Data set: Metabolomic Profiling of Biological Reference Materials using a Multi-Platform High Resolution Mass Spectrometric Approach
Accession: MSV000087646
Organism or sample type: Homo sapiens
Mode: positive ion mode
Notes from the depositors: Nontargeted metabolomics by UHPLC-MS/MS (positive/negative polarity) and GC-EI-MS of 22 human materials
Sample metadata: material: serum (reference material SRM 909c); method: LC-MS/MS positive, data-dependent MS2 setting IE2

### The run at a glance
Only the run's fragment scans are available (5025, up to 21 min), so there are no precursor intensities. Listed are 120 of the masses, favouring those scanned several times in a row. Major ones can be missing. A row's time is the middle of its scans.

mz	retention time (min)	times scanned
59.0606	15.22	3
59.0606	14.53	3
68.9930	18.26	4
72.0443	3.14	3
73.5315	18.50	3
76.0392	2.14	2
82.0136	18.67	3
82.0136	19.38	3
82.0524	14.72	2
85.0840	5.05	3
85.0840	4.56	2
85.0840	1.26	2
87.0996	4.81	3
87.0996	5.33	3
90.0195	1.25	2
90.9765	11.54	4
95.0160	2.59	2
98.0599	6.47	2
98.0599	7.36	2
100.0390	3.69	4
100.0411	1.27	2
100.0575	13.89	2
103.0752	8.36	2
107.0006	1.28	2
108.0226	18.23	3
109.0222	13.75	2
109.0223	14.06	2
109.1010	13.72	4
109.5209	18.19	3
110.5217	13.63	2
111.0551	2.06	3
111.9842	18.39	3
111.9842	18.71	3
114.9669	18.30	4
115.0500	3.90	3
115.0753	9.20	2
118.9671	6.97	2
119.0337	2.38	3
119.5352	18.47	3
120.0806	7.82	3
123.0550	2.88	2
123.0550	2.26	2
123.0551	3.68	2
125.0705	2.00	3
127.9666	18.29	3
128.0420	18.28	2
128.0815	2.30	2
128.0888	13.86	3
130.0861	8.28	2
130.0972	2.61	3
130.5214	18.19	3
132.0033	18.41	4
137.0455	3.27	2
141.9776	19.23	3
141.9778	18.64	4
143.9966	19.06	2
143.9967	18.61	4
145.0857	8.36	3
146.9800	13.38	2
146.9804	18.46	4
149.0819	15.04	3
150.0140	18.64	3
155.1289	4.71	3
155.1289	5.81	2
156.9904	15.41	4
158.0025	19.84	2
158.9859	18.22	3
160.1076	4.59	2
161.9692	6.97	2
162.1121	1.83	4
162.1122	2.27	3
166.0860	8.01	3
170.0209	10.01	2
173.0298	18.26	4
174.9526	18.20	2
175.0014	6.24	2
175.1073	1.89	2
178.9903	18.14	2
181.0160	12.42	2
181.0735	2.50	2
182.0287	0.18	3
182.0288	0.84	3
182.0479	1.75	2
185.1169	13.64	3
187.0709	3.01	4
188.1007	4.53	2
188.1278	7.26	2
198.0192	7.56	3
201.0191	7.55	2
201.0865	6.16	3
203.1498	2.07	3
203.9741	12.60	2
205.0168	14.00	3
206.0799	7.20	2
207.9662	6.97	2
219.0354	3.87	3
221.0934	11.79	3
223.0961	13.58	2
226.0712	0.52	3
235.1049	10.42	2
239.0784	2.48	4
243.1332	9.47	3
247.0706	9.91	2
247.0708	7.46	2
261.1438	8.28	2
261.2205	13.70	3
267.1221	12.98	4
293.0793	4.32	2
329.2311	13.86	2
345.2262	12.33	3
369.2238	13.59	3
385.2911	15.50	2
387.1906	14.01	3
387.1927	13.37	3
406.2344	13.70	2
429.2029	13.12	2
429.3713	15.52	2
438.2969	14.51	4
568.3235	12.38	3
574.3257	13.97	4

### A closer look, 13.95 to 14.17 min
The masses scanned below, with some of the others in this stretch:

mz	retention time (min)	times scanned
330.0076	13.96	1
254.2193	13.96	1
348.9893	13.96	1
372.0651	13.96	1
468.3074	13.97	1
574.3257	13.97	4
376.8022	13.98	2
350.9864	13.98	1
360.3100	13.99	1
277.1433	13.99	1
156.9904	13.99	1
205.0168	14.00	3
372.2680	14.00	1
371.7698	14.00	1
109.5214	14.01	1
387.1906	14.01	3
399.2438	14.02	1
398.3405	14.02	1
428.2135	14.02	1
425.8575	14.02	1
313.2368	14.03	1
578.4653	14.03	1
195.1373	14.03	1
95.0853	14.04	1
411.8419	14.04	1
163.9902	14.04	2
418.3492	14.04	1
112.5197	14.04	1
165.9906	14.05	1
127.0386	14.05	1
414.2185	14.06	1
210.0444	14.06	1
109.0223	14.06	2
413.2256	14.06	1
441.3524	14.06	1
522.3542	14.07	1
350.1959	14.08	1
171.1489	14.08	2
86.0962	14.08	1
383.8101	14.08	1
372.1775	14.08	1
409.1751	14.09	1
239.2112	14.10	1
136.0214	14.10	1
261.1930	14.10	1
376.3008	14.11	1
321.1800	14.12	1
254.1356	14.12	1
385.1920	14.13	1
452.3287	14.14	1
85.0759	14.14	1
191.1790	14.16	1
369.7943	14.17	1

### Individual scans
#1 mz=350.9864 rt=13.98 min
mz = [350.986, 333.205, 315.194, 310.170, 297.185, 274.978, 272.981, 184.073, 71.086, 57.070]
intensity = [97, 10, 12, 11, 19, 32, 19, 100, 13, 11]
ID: By mass alone: 71.086 C5H11+, 57.070 C4H9+.

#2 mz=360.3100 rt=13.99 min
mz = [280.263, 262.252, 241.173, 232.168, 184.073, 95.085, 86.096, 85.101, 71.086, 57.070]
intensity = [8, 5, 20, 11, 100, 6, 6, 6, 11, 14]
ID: By mass alone: 95.085 C7H11+, 86.096 C5H12N+, 85.101 C6H13+, 71.086 C5H11+, 57.070 C4H9+.

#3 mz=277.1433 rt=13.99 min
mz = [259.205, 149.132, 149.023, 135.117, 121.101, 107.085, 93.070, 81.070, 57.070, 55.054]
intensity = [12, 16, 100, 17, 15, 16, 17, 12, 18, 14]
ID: Likely formula C16H20O4 ([M+H]+, ion C16H21O4+). (p = 0.81). Likely class: Benzene and substituted derivatives.
Peak formulas, by exact mass: m/z 149.132 C11H17+; m/z 149.023 C8H5O3+; m/z 135.117 C10H15+; m/z 121.101 C9H13+; m/z 107.085 C8H11+; m/z 93.070 C7H9+; m/z 81.070 C6H9+; m/z 57.070 C4H9+; m/z 55.054 C4H7+

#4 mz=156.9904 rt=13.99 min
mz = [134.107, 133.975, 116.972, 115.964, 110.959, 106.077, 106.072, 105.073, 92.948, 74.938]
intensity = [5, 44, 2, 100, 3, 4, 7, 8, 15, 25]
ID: Likely inorganic or metal-containing ion. (p = 0.80)

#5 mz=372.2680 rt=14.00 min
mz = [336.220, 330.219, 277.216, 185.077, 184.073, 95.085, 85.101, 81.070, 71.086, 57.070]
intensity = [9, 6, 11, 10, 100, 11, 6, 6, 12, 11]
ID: By mass alone: 95.085 C7H11+, 85.101 C6H13+, 81.070 C6H9+, 71.086 C5H11+, 57.070 C4H9+.

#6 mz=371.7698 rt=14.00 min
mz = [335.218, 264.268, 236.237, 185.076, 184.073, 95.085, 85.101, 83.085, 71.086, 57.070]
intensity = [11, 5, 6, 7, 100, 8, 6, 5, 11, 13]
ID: By mass alone: 95.085 C7H11+, 85.101 C6H13+, 71.086 C5H11+, 57.070 C4H9+.

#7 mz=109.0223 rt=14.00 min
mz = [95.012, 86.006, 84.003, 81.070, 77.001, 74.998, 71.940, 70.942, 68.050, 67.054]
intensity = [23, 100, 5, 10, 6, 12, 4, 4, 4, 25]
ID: No confident match or formula.

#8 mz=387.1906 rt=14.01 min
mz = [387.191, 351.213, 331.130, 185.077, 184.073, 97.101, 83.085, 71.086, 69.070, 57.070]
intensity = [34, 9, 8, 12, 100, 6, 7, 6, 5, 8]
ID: Formula candidates: C13H33N4O5P2+ 0.09. By mass alone: 97.101 C7H13+, 83.085 C6H11+, 71.086 C5H11+, 69.070 C5H9+, 57.070 C4H9+.

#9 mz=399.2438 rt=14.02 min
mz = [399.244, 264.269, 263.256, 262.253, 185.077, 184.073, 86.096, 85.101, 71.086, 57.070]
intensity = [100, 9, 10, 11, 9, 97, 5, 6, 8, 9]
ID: By mass alone: 86.096 C5H12N+, 85.101 C6H13+, 71.086 C5H11+, 57.070 C4H9+.

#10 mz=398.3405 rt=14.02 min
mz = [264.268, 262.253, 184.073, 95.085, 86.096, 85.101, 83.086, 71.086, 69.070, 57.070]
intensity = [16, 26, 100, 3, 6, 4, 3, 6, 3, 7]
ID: By mass alone: 86.096 C5H12N+, 71.086 C5H11+, 57.070 C4H9+.

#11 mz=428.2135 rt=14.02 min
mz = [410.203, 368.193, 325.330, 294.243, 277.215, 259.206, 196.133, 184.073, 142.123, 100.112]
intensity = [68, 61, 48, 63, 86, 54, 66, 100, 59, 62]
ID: Neutral losses: H2O to 410.203, C2H4O2 to 368.193. By mass alone: 142.123 C8H16NO+, 100.112 C6H14N+.

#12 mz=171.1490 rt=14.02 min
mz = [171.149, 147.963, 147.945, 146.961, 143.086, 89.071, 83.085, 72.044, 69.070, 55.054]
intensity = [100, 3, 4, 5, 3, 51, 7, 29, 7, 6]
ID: Likely formula C9H18N2O ([M+H]+, ion C9H19N2O+). (p = 0.91).
Peak formulas, by exact mass: m/z 171.149 C9H19N2O+ (precursor); m/z 89.071 C3H9N2O+ (loss of C6H10); m/z 83.085 C6H11+ (loss of C3H8N2O); m/z 72.044 C3H6NO+ (loss of C6H13N); m/z 69.070 C5H9+; m/z 55.054 C4H7+
Candidates for C9H18N2O [M+H]+, with the chance of each: 3-Cyclohexyl-1,1-dimethylurea, CN(C)C(=O)NC1CCCCC1 0.37; something else 0.63

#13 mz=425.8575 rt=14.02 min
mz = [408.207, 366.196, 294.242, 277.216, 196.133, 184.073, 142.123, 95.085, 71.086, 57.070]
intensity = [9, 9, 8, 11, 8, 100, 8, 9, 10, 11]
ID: By mass alone: 142.123 C8H16NO+, 95.085 C7H11+, 71.086 C5H11+, 57.070 C4H9+.

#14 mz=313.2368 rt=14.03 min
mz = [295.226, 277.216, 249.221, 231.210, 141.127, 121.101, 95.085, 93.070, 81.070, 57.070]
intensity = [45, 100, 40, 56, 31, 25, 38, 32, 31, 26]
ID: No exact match. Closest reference: FA 18:2;O3 ([M+H-H2O]+ 311.2217), shifted by +2.0157 (+H2). That gives C18H33O4+. Treat the relationship as a lead only.
Peak formulas, by exact mass: m/z 295.226 C18H31O3+ (loss of H2O); m/z 277.216 C18H29O2+ (loss of 2 H2O); m/z 231.210 C17H27+; m/z 121.101 C9H13+; m/z 95.085 C7H11+; m/z 93.070 C7H9+; m/z 81.070 C6H9+; m/z 57.070 C4H9+

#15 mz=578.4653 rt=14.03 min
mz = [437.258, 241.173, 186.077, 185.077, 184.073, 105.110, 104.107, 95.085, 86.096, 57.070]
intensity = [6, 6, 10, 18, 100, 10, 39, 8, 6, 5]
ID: By mass alone: 104.107 C5H14NO+, 95.085 C7H11+, 86.096 C5H12N+, 57.070 C4H9+.

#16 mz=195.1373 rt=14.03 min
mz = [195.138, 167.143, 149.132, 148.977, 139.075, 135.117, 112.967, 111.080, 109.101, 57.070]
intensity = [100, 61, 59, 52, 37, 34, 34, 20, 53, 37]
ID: Composition C12H19O2+; not identified further. (p = 1.00).
Peak formulas, by exact mass: m/z 195.138 C12H19O2+ (precursor); m/z 167.143 C11H19O+ (loss of CO); m/z 149.132 C11H17+ (loss of CH2O2); m/z 139.075 C8H11O2+ (loss of C4H8); m/z 135.117 C10H15+ (loss of C2H4O2); m/z 111.080 C7H11O+ (loss of C5H8O); m/z 109.101 C8H13+ (loss of C4H6O2); m/z 57.070 C4H9+

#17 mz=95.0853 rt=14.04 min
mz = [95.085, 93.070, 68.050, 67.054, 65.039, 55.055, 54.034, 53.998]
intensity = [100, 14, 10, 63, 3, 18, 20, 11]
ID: Composition C7H11+; not identified further. (p = 0.99).
Peak formulas, by exact mass: m/z 95.085 C7H11+ (precursor); m/z 67.054 C5H7+ (loss of C2H4); m/z 65.039 C5H5+ (loss of C2H6); m/z 55.055 C4H7+ (loss of C3H4)

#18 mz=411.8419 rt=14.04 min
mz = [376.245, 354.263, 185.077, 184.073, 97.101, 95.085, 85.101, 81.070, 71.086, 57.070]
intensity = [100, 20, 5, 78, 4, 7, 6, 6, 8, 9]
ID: By mass alone: 95.085 C7H11+, 85.101 C6H13+, 81.070 C6H9+, 71.086 C5H11+, 57.070 C4H9+.

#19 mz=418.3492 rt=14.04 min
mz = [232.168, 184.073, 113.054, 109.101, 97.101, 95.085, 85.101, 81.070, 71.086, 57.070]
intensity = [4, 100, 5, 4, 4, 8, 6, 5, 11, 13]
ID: By mass alone: 95.085 C7H11+, 85.101 C6H13+, 81.070 C6H9+, 71.086 C5H11+, 57.070 C4H9+.

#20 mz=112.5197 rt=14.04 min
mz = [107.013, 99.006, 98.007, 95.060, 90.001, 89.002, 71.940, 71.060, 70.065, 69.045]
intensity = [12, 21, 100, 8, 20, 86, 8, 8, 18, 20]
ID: No annotation.

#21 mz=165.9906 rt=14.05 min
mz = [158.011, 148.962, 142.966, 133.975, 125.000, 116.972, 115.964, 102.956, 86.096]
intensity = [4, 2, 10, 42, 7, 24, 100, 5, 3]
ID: Likely inorganic or metal-containing ion. (p = 0.80)

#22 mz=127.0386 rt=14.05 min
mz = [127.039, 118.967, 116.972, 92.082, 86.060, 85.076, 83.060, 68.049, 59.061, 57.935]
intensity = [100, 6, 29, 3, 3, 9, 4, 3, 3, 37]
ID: Likely inorganic or metal-containing ion. (p = 0.80)

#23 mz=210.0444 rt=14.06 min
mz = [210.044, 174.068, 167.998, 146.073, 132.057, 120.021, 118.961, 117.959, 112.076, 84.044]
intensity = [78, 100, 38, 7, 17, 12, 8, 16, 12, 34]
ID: Likely formula C8H13Cl2NO ([M+H]+, ion C8H14Cl2NO+). (p = 0.89).
Peak formulas, by exact mass: m/z 210.044 C8H14Cl2NO+ (precursor); m/z 174.068 C8H13ClNO+ (loss of HCl); m/z 167.998 C5H8Cl2NO+ (loss of C3H6); m/z 146.073 C7H13ClN+ (loss of CHClO); m/z 132.057 C6H11ClN+ (loss of C2H3ClO); m/z 120.021 C4H7ClNO+ (loss of C4H7Cl); m/z 112.076 C6H10NO+ (loss of C2H4Cl2); m/z 84.044 C4H6NO+

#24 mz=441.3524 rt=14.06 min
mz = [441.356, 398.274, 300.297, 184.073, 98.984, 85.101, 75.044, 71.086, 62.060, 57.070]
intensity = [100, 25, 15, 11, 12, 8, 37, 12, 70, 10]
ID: By mass alone: 85.101 C6H13+, 75.044 C3H7O2+, 71.086 C5H11+, 62.060 C2H8NO+, 57.070 C4H9+.

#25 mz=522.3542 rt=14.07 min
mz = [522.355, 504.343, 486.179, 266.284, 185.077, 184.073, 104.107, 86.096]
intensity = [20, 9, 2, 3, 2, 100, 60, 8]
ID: Level 3: LPC 18:1 | C26H52NO7P | [M+H]+.
Peak formulas, by exact mass: m/z 522.355 C26H53NO7P+ (precursor); m/z 504.343 C26H51NO6P+ (loss of H2O); m/z 184.073 C5H15NO4P+; m/z 104.107 C5H14NO+; m/z 86.096 C5H12N+

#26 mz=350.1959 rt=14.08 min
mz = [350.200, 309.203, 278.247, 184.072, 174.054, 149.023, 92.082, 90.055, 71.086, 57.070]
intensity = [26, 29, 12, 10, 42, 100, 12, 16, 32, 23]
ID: Ion formula probably C19H28NO5+. (p = 0.51).
Peak formulas, by exact mass: m/z 174.054 C10H8NO2+; m/z 149.023 C8H5O3+; m/z 90.055 C3H8NO2+; m/z 71.086 C5H11+; m/z 57.070 C4H9+

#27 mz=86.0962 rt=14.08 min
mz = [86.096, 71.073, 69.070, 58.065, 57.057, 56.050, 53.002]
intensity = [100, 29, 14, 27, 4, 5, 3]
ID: Composition C5H12N+; not identified further. Possibly formed in the source. (p = 1.00).
Peak formulas, by exact mass: m/z 86.096 C5H12N+ (precursor); m/z 69.070 C5H9+ (loss of NH3); m/z 58.065 C3H8N+ (loss of C2H4); m/z 56.050 C3H6N+ (loss of C2H6)

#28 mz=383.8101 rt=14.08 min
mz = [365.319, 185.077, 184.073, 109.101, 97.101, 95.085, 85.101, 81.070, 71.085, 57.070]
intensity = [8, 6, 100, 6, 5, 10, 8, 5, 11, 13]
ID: By mass alone: 109.101 C8H13+, 97.101 C7H13+, 95.085 C7H11+, 85.101 C6H13+, 71.085 C5H11+, 57.070 C4H9+.

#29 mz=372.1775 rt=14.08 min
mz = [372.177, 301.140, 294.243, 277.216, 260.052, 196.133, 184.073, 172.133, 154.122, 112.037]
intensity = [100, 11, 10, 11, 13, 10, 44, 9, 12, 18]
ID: By mass alone: 172.133 C9H18NO2+, 154.122 C9H16NO+.

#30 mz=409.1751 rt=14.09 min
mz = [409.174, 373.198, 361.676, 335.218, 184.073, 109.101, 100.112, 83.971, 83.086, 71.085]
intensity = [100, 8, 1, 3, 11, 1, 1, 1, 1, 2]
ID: Neutral losses: HCl to 373.198. By mass alone: 109.101 C8H13+, 100.112 C6H14N+, 83.086 C6H11+, 71.085 C5H11+.

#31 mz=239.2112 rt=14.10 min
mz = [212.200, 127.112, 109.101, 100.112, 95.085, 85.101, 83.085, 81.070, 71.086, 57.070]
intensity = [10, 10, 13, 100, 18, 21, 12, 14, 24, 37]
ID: Likely formula C14H26N2O ([M+H]+, ion C14H27N2O+). (p = 0.81).
Peak formulas, by exact mass: m/z 212.200 C13H26NO+ (loss of HCN); m/z 127.112 C8H15O+; m/z 109.101 C8H13+; m/z 100.112 C6H14N+; m/z 95.085 C7H11+; m/z 85.101 C6H13+; m/z 83.085 C6H11+; m/z 81.070 C6H9+; m/z 71.086 C5H11+; m/z 57.070 C4H9+

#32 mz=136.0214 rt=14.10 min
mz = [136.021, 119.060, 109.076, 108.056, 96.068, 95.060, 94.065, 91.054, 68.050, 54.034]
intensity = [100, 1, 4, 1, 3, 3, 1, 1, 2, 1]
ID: Ion formula probably C7H6NS+.

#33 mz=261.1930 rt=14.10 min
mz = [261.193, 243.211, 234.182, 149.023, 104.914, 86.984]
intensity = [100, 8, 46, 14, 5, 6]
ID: Appears at about the same time as scan 31, and together they fit one molecule, C14H26N2O, as [M+H]+ there and [M+Na]+ here. So this ion is probably C14H26N2NaO+.
Peak formulas, by exact mass: m/z 261.193 C14H26N2NaO+ (precursor); m/z 234.182 C13H25NNaO+ (loss of HCN)

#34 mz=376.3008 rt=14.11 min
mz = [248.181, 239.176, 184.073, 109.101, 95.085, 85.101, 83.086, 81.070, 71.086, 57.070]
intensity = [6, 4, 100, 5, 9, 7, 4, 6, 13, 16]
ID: By mass alone: 109.101 C8H13+, 95.085 C7H11+, 85.101 C6H13+, 81.070 C6H9+, 71.086 C5H11+, 57.070 C4H9+.

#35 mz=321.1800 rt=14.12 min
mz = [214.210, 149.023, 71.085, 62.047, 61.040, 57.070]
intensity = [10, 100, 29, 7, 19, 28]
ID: Ion formula probably C17H25N2O4+. (p = 0.52).
Peak formulas, by exact mass: m/z 149.023 C8H5O3+; m/z 71.085 C5H11+; m/z 57.070 C4H9+

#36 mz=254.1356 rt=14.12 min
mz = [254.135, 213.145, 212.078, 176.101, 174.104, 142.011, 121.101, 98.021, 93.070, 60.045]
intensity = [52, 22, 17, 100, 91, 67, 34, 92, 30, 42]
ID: By mass alone: 60.045 C2H6NO+.

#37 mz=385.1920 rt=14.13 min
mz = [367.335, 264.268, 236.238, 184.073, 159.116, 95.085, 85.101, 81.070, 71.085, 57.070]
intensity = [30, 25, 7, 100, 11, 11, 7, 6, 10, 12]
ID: By mass alone: 159.116 C12H15+, 95.085 C7H11+, 85.101 C6H13+, 81.070 C6H9+, 71.085 C5H11+, 57.070 C4H9+.

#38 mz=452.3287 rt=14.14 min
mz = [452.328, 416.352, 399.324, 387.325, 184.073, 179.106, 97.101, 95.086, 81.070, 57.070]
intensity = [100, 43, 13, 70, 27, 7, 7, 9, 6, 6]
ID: Neutral losses: HCl to 416.352. By mass alone: 97.101 C7H13+, 95.086 C7H11+, 81.070 C6H9+, 57.070 C4H9+.

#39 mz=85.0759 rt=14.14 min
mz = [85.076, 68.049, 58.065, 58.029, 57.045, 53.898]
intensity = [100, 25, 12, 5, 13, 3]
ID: Likely formula C4H8N2 ([M+H]+, ion C4H9N2+). (p = 0.89).
Peak formulas, by exact mass: m/z 85.076 C4H9N2+ (precursor); m/z 68.049 C4H6N+ (loss of NH3); m/z 58.065 C3H8N+ (loss of HCN); m/z 57.045 C2H5N2+ (loss of C2H4)

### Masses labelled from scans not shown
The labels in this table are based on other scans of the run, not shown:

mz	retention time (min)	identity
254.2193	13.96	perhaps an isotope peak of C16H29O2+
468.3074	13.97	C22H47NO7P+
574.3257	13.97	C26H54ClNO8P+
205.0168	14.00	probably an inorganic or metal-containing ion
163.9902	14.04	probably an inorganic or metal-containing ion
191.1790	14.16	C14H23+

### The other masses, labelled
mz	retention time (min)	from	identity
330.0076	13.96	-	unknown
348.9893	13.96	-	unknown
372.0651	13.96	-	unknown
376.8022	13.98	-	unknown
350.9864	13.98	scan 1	unknown
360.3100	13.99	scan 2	unknown
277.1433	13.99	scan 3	probably C16H20O4 [M+H]+
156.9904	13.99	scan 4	probably an inorganic or metal-containing ion
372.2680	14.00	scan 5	unknown
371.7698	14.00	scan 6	unknown
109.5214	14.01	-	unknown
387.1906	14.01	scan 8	unknown
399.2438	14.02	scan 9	unknown
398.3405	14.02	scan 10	unknown
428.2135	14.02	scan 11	unknown
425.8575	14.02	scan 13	unknown
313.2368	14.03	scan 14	C18H33O4+
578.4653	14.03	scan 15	unknown
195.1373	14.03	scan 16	C12H19O2+
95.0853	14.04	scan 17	C7H11+
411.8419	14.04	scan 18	unknown
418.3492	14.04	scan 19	unknown
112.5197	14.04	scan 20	unknown
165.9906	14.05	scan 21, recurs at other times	probably an inorganic or metal-containing ion (perhaps background, or a peak's tail)
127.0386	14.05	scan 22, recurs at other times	probably an inorganic or metal-containing ion (perhaps background, or a peak's tail)
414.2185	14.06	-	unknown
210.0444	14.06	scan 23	probably C8H13Cl2NO [M+H]+
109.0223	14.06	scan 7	unknown
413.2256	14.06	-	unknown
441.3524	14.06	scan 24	unknown
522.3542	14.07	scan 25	LPC 18:1, C26H52NO7P [M+H]+
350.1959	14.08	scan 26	tentatively C19H28NO5+
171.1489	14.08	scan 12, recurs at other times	probably C9H18N2O [M+H]+ (perhaps background, or a peak's tail)
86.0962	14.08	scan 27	C5H12N+
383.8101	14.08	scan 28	unknown
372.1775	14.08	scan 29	unknown
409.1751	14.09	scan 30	unknown
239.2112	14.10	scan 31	probably C14H26N2O [M+H]+
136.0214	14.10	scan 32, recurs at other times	tentatively C7H6NS+ (perhaps background, or a peak's tail)
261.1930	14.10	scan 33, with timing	probably [M+Na]+ of the molecule that gives 239.2112 (C14H26N2O)
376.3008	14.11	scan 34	unknown
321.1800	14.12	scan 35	tentatively C17H25N2O4+
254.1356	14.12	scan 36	unknown
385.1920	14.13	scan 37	unknown
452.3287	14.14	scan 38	unknown
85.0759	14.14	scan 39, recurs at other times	probably C4H8N2 [M+H]+ (perhaps background, or a peak's tail)
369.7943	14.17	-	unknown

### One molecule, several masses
- At 14.10 min, 2 masses probably come from one molecule, C14H26N2O: 239.2112 [M+H]+ and 261.1930 [M+Na]+.